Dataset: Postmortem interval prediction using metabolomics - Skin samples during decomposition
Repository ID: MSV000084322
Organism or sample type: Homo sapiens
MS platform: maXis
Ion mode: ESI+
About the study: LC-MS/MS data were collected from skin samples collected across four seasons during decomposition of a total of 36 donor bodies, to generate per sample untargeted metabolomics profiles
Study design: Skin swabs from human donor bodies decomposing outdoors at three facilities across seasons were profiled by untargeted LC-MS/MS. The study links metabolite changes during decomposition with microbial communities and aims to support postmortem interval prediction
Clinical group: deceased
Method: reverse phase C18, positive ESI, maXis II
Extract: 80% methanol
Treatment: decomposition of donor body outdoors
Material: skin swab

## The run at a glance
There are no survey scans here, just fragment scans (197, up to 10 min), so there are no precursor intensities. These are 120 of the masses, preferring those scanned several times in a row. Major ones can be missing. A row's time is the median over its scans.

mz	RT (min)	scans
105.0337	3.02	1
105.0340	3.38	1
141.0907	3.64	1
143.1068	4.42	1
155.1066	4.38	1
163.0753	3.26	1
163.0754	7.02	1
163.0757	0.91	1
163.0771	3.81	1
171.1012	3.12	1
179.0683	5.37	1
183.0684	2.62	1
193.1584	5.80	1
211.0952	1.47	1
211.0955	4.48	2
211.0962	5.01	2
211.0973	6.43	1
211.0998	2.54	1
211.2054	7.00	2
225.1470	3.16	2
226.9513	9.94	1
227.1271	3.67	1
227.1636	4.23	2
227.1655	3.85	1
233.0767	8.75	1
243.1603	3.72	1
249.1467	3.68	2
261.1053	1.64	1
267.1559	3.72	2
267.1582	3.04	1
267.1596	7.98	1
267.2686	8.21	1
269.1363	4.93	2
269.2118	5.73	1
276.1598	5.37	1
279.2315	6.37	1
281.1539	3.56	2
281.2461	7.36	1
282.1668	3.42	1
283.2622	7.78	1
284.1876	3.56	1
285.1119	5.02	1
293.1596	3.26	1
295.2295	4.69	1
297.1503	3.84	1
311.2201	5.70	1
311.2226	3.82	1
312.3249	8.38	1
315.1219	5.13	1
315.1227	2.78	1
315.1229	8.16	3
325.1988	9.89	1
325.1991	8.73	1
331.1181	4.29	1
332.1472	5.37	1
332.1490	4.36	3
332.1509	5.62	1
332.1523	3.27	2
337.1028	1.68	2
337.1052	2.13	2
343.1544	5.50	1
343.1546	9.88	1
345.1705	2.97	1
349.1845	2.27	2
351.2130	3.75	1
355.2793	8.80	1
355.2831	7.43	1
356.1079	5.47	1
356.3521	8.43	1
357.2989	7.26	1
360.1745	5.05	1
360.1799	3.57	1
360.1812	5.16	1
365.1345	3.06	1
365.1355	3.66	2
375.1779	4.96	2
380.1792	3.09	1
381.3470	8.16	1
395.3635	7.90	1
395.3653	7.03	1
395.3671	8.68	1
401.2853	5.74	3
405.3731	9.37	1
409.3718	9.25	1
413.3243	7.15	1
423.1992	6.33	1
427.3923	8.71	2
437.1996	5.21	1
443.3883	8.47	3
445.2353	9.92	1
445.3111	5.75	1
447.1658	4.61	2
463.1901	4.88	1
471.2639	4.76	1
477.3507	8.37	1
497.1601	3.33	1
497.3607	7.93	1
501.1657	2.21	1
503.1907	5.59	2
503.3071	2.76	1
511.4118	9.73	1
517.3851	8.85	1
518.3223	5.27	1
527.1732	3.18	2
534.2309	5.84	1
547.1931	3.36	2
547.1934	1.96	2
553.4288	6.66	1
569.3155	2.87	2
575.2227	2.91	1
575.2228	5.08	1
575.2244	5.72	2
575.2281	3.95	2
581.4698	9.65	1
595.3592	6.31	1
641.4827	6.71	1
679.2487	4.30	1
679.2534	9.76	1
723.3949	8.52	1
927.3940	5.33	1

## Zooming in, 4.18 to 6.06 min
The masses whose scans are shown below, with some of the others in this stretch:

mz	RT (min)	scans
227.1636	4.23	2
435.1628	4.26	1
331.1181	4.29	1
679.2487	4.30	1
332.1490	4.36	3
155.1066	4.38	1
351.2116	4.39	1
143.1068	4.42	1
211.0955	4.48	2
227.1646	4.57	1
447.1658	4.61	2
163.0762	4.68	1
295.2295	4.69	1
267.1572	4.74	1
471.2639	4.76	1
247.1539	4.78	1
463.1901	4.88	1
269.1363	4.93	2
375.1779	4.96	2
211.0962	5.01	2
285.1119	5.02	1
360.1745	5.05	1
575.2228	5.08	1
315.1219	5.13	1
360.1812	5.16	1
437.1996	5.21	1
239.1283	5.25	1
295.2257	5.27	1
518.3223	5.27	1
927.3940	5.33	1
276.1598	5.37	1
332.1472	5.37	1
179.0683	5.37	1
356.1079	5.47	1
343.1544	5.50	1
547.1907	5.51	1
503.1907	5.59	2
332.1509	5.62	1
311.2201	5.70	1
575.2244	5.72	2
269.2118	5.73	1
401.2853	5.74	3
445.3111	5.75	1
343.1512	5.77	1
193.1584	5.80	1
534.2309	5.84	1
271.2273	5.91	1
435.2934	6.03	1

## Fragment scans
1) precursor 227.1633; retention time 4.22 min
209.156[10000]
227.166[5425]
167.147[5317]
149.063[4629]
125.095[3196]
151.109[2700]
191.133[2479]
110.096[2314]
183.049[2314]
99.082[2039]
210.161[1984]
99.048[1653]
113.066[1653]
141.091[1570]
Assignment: Best ion formula, uncertain: C13H23O3+.

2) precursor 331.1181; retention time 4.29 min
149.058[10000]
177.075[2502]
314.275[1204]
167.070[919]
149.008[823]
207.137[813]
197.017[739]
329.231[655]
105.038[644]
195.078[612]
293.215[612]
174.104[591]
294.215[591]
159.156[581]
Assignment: Best ion formula, uncertain: C18H19O6+. This scan alone may not settle the call.
Fragment ions: 149.008: C4H5O6+; 149.058: C9H9O2+; 167.070: C9H11O3+; 177.075: C7H13O5+

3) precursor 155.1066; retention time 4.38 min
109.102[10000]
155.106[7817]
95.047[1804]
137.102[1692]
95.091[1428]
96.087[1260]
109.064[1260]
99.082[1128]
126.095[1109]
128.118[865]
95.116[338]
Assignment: Ion C9H15O2+, likely [M+H]+ of C9H14O2; structure open.
Fragment ions: 95.047: C6H7O+; 109.064: C7H9O+; 109.102: C8H13+; 155.106: C9H15O2+ (precursor)

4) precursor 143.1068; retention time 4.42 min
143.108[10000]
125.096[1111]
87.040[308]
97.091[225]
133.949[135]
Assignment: Ion C8H15O2+, likely [M+H]+ of C8H14O2; structure open.
Possible structures for C8H14O2 [M+H]+ (probability): gamma-Octanolactone, CCCCC1CCC(=O)O1, p=34%; 4,5,6-trimethyloxan-2-one, CC1CC(=O)OC(C)C1C, p=4%; 2-ethylidene-5,5-dimethyl-1,3-dioxane, CC=C1OCC(C)(C)CO1, p=4%; other, p=58%
Fragment ions: 125.096: C8H13O+; 143.108: C8H15O2+ (precursor)

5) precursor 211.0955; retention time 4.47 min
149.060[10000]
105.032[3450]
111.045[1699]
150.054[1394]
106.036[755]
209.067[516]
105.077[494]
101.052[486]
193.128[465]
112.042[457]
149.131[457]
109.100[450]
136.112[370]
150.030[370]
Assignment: [M+H]+ of C11H14O4, probably 2-(2-Hydroxyethoxy)ethyl benzoate, O=C(OCCOCCO)c1ccccc1. This scan alone may not settle the call.
Possible structures for C11H14O4 [M+H]+ (probability): 2-(2-Hydroxyethoxy)ethyl benzoate, O=C(OCCOCCO)c1ccccc1, p=71%; other, p=29%
Fragment ions: 105.032: C7H5O+ benzoyl; 109.100: C8H13+; 111.045: C6H7O2+; 149.060: C9H9O2+ (*CCOC(=O)c1ccccc1)

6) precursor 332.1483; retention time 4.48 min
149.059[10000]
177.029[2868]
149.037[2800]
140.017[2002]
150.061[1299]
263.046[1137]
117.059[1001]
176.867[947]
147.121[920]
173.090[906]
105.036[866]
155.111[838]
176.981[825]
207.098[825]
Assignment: Best ion formula, uncertain: C18H22NO5+. This scan alone may not settle the call.
Fragment ions: 149.059: C9H9O2+

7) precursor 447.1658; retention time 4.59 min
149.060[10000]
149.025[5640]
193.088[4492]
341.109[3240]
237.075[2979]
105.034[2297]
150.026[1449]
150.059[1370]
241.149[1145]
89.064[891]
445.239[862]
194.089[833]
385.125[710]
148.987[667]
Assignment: Best ion formula, uncertain: C23H27O9+. Another ion of the same compound would help confirm this.
Fragment ions: 105.034: C7H5O+; 149.025: C8H5O3+; 149.060: C9H9O2+; 237.075: C12H13O5+; 385.125: C21H21O7+

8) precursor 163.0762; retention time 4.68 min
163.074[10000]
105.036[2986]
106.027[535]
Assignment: Composition C10H11O2+; not identified further. This scan alone may not settle the call.

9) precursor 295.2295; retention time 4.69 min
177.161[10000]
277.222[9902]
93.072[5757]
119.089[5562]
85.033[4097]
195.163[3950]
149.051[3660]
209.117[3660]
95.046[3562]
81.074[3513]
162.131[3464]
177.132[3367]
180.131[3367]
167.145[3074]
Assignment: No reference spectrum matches. No confident formula. Losses from the precursor: H2O to 277.222. Low-mass fragments fit 93.072 C7H9+.

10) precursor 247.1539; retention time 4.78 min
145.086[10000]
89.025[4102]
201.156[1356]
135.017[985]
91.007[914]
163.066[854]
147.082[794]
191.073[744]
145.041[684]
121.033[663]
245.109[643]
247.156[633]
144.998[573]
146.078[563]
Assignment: Ion C12H23O5+, likely [M+H]+ of C12H22O5; structure open. This scan alone may not settle the call.
Possible structures for C12H22O5 [M+H]+ (probability): dibutyl (s)-malate, CCCCOC(=O)CC(O)C(=O)OCCCC, p=17%; butyl 2-(2-butoxy-2-oxoethoxy)acetate, CCCCOC(=O)COCC(=O)OCCCC, p=5%; other, p=78%
Fragment ions: 89.025: C3H5O3+; 145.086: C7H13O3+; 147.082: C10H11O+; 247.156: C12H23O5+ (precursor)

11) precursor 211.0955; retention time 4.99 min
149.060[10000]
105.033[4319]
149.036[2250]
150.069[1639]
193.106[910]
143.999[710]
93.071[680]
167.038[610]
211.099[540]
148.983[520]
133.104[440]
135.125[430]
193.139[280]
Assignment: [M+H]+ of C11H14O4, probably 2-(2-Hydroxyethoxy)ethyl benzoate, O=C(OCCOCCO)c1ccccc1. Likely class: Benzene and substituted derivatives.
Possible structures for C11H14O4 [M+H]+ (probability): 2-(2-Hydroxyethoxy)ethyl benzoate, O=C(OCCOCCO)c1ccccc1, p=80%; other, p=20%
Fragment ions: 93.071: C7H9+; 105.033: C7H5O+ benzoyl; 149.060: C9H9O2+ (*CCOC(=O)c1ccccc1)

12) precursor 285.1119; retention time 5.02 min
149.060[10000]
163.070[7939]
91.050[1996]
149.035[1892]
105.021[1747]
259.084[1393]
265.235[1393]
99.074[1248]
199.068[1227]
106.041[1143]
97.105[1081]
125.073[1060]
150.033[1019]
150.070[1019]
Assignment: Best ion formula, uncertain: C17H17O4+. Much of the strong signal is not assigned to this ion.

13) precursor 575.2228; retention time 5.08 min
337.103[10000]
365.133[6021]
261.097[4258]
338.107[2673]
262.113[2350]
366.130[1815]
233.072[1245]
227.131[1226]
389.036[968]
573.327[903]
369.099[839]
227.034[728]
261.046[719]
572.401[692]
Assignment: Ion C31H36NaO9+, likely [M+Na]+ of C31H36O9; structure open. This scan alone may not settle the call.
Fragment ions: 337.103: C18H18NaO5+; 365.133: C20H22NaO5+

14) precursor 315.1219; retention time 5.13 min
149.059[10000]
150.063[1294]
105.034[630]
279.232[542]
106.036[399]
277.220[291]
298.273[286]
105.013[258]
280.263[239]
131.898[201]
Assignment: [M+H]+ of C18H18O5, probably Diethylene glycol dibenzoate, O=C(OCCOCCOC(=O)c1ccccc1)c1ccccc1. This scan alone may not settle the call.
Possible structures for C18H18O5 [M+H]+ (probability): Diethylene glycol dibenzoate, O=C(OCCOCCOC(=O)c1ccccc1)c1ccccc1, p=87%; other, p=13%
Fragment ions: 105.034: C7H5O+ benzoyl; 149.059: C9H9O2+ (*CCOC(=O)c1ccccc1)

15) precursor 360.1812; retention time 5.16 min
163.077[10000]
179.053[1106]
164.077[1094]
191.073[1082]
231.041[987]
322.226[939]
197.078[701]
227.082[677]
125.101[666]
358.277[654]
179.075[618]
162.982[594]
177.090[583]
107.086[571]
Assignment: Best ion formula, uncertain: C20H26NO5+. This scan alone may not settle the call.
Fragment ions: 107.086: C8H11+; 163.077: C10H11O2+; 177.090: C11H13O2+

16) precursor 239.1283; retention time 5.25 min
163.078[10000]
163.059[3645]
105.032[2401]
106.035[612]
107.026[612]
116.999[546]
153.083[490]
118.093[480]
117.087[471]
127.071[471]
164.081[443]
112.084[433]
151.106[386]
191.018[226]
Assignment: Composition C13H19O4+; not identified further. This scan alone may not settle the call. Much of the strong signal is not assigned to this ion.

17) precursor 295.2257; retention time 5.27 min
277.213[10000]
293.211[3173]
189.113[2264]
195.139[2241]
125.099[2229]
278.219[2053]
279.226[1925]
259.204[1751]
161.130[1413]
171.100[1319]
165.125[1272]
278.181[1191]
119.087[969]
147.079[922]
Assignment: Best ion formula, uncertain: C18H31O3+.

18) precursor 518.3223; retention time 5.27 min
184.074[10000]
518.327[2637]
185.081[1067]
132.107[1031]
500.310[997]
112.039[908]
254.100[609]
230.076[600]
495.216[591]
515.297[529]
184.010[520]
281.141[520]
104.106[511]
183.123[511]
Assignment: Level 3: LPC 18:3 | C26H48NO7P | [M+H]+.
Fragment ions: 104.106: C5H14NO+; 112.039: C5H6NO2+; 185.081: C9H13O4+; 500.310: C26H47NO6P+; 518.327: C26H49NO7P+ (precursor)

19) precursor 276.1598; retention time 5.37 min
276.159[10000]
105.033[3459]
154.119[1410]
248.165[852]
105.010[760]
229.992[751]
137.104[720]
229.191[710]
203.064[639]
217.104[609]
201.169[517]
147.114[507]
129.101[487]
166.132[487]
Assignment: Best ion formula, uncertain: C16H22NO3+. This scan alone may not settle the call.

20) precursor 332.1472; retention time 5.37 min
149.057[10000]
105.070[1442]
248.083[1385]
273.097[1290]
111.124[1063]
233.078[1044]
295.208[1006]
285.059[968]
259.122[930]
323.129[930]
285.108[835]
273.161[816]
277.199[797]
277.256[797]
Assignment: Composition C18H22NO5+; not identified further. This scan alone may not settle the call. Much of the strong signal is not assigned to this ion.

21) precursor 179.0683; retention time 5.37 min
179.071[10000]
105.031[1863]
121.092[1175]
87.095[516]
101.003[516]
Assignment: Best ion formula, uncertain: C10H11O3+. May be an in-source fragment.

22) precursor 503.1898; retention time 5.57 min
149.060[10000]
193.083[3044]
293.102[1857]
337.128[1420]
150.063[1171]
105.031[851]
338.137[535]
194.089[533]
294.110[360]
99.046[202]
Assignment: Ion C26H31O10+, likely [M+H]+ of C26H30O10; structure open.
Possible structures for C26H30O10 [M+H]+ (probability): O=C(CCC(=O)OCCOCCOC(=O)c1ccccc1)OCCOCCOC(=O)c1ccccc1 (in silico), p=22%; other, p=78%
Fragment ions: 149.060: C9H9O2+; 293.102: C15H17O6+; 337.128: C17H21O7+

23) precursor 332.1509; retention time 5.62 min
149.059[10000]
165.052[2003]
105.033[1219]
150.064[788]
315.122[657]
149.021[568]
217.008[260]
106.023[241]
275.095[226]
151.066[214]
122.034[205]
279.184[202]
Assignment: Best ion formula, uncertain: C18H22NO5+. This scan alone may not settle the call.
Fragment ions: 105.033: C7H5O+; 149.059: C9H9O2+; 315.122: C18H19O5+

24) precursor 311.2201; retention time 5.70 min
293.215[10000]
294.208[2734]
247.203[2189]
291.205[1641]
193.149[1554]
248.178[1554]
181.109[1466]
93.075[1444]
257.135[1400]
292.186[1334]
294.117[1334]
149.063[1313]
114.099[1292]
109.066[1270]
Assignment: Composition C18H31O4+; not identified further. This scan alone may not settle the call. Much of the strong signal is not assigned to this ion.

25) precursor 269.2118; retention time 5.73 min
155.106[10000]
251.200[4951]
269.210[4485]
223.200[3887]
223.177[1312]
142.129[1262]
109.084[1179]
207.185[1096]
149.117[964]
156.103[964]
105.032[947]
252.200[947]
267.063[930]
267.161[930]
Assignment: Best ion formula, uncertain: C16H29O3+.
Fragment ions: 105.032: C7H5O+; 149.117: C7H17O3+; 155.106: C9H15O2+; 251.200: C16H27O2+; 269.210: C16H29O3+ (precursor)

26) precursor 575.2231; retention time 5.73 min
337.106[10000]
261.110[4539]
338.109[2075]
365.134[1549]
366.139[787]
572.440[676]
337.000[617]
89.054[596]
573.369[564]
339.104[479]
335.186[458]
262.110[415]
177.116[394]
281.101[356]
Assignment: Best ion formula, uncertain: C31H36NaO9+.
Fragment ions: 339.104: C14H20NaO8+; 365.134: C20H22NaO5+

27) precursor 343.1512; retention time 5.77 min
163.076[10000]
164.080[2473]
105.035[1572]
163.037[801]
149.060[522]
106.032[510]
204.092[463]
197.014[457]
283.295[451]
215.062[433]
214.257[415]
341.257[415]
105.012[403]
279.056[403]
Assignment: [M+H]+ of C20H22O5, probably Di(propylene glycol) dibenzoate, CC(COCC(C)OC(=O)c1ccccc1)OC(=O)c1ccccc1. This scan alone may not settle the call.
Possible structures for C20H22O5 [M+H]+ (probability): Di(propylene glycol) dibenzoate, CC(COCC(C)OC(=O)c1ccccc1)OC(=O)c1ccccc1, p=77%; 2-(2-benzoyloxypropoxy)propyl benzoate, CC(COC(=O)c1ccccc1)OCC(C)OC(=O)c1ccccc1, p=5%; other, p=18%
Fragment ions: 105.035: C7H5O+ benzoyl; 149.060: C9H9O2+ (*C(C)OC(=O)c1ccccc1); 163.037: C9H7O3+; 163.076: C10H11O2+ (*CC(C)OC(=O)c1ccccc1)

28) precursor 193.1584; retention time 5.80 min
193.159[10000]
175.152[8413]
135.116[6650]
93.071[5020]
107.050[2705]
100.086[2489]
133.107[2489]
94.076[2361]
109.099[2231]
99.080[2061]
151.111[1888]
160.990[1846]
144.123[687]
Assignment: Ion C13H21O+, likely [M+H]+ of C13H20O; structure open.
Possible structures for C13H20O [M+H]+ (probability): Ionone, CC(=O)C=CC1C(C)=CCCC1(C)C, p=32%; beta-ionone, CC(=O)C=CC1=C(C)CCCC1(C)C, p=16%; gamma-ionone, C=C1CCCC(C)(C)C1C=CC(C)=O, p=6%; CC=CC=C1C2(C)CCC(O2)C1(C)C, p=3%; other, p=43%
Fragment ions: 93.071: C7H9+; 99.080: C6H11O+; 107.050: C7H7O+; 135.116: C10H15+; 151.111: C10H15O+; 193.159: C13H21O+ (precursor)

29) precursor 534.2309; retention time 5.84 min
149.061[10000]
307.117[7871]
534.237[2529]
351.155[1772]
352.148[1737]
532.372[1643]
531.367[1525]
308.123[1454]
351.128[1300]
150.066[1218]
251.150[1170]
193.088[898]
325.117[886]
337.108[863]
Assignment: Ion C27H36NO10+, likely [M+NH4]+ of C27H32O10; structure open. This scan alone may not settle the call.
Possible structures for C27H32O10 [M+NH4]+ (probability): O=C(CCCC(=O)OCCOCCOC(=O)c1ccccc1)OCCOCCOC(=O)c1ccccc1 (in silico), p=16%; other, p=84%
Fragment ions: 149.061: C9H9O2+; 193.088: C11H13O3+; 251.150: C11H23O6+; 307.117: C16H19O6+; 351.128: C14H23O10+; 534.237: C27H36NO10+ (precursor)

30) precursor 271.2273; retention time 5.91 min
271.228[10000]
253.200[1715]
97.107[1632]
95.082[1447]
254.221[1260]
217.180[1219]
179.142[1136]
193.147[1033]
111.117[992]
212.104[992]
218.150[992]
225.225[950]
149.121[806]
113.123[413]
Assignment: Best ion formula, uncertain: C16H31O3+. This scan alone may not settle the call.

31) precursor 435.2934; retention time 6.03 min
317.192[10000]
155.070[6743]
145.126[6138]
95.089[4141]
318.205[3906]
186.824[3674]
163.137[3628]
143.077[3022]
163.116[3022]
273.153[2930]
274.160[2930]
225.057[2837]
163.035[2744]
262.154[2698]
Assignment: Best ion formula, uncertain: C22H43O8+. This scan alone may not settle the call. Much of the strong signal is not assigned to this ion.

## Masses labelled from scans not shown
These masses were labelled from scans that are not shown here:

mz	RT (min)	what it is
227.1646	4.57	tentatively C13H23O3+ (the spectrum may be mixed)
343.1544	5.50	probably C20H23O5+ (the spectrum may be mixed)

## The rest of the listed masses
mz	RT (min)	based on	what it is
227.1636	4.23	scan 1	tentatively C13H23O3+
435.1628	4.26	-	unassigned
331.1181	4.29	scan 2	tentatively C18H19O6+
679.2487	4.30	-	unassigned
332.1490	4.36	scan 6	tentatively C18H22NO5+
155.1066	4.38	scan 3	probably C9H14O2 [M+H]+
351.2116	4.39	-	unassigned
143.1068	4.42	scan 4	probably C8H14O2 [M+H]+
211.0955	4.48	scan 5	likely 2-(2-Hydroxyethoxy)ethyl benzoate, C11H14O4 [M+H]+, usually a lab contaminant
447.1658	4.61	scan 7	tentatively C23H27O9+
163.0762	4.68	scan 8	probably C10H11O2+
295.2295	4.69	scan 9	unassigned
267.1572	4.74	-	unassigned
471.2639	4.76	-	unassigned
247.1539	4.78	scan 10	probably C12H22O5 [M+H]+
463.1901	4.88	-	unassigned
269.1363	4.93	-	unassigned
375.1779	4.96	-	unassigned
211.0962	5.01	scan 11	likely 2-(2-Hydroxyethoxy)ethyl benzoate, C11H14O4 [M+H]+, usually a lab contaminant
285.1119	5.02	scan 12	tentatively C17H17O4+ (the spectrum may be mixed)
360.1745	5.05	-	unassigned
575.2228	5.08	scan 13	probably C31H36O9 [M+Na]+
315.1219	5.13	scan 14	likely Diethylene glycol dibenzoate, C18H18O5 [M+H]+, usually a lab contaminant
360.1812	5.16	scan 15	tentatively C20H26NO5+
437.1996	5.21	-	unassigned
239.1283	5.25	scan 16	probably C13H19O4+ (the spectrum may be mixed)
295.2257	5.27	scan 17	tentatively C18H31O3+
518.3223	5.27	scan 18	LPC 18:3, C26H48NO7P [M+H]+
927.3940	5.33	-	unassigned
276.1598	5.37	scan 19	tentatively C16H22NO3+
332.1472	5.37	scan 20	probably C18H22NO5+ (the spectrum may be mixed)
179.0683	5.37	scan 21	tentatively C10H11O3+
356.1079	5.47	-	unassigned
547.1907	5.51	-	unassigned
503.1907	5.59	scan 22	probably C26H30O10 [M+H]+
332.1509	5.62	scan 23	tentatively C18H22NO5+
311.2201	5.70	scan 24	probably C18H31O4+ (the spectrum may be mixed)
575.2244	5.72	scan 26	tentatively C31H36NaO9+
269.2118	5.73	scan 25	tentatively C16H29O3+
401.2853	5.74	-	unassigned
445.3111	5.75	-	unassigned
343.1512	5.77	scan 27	likely Di(propylene glycol) dibenzoate, C20H22O5 [M+H]+, usually a lab contaminant
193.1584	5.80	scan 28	probably C13H20O [M+H]+
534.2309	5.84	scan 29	probably C27H32O10 [M+NH4]+
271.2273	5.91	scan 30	tentatively C16H31O3+
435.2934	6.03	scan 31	tentatively C22H43O8+ (the spectrum may be mixed)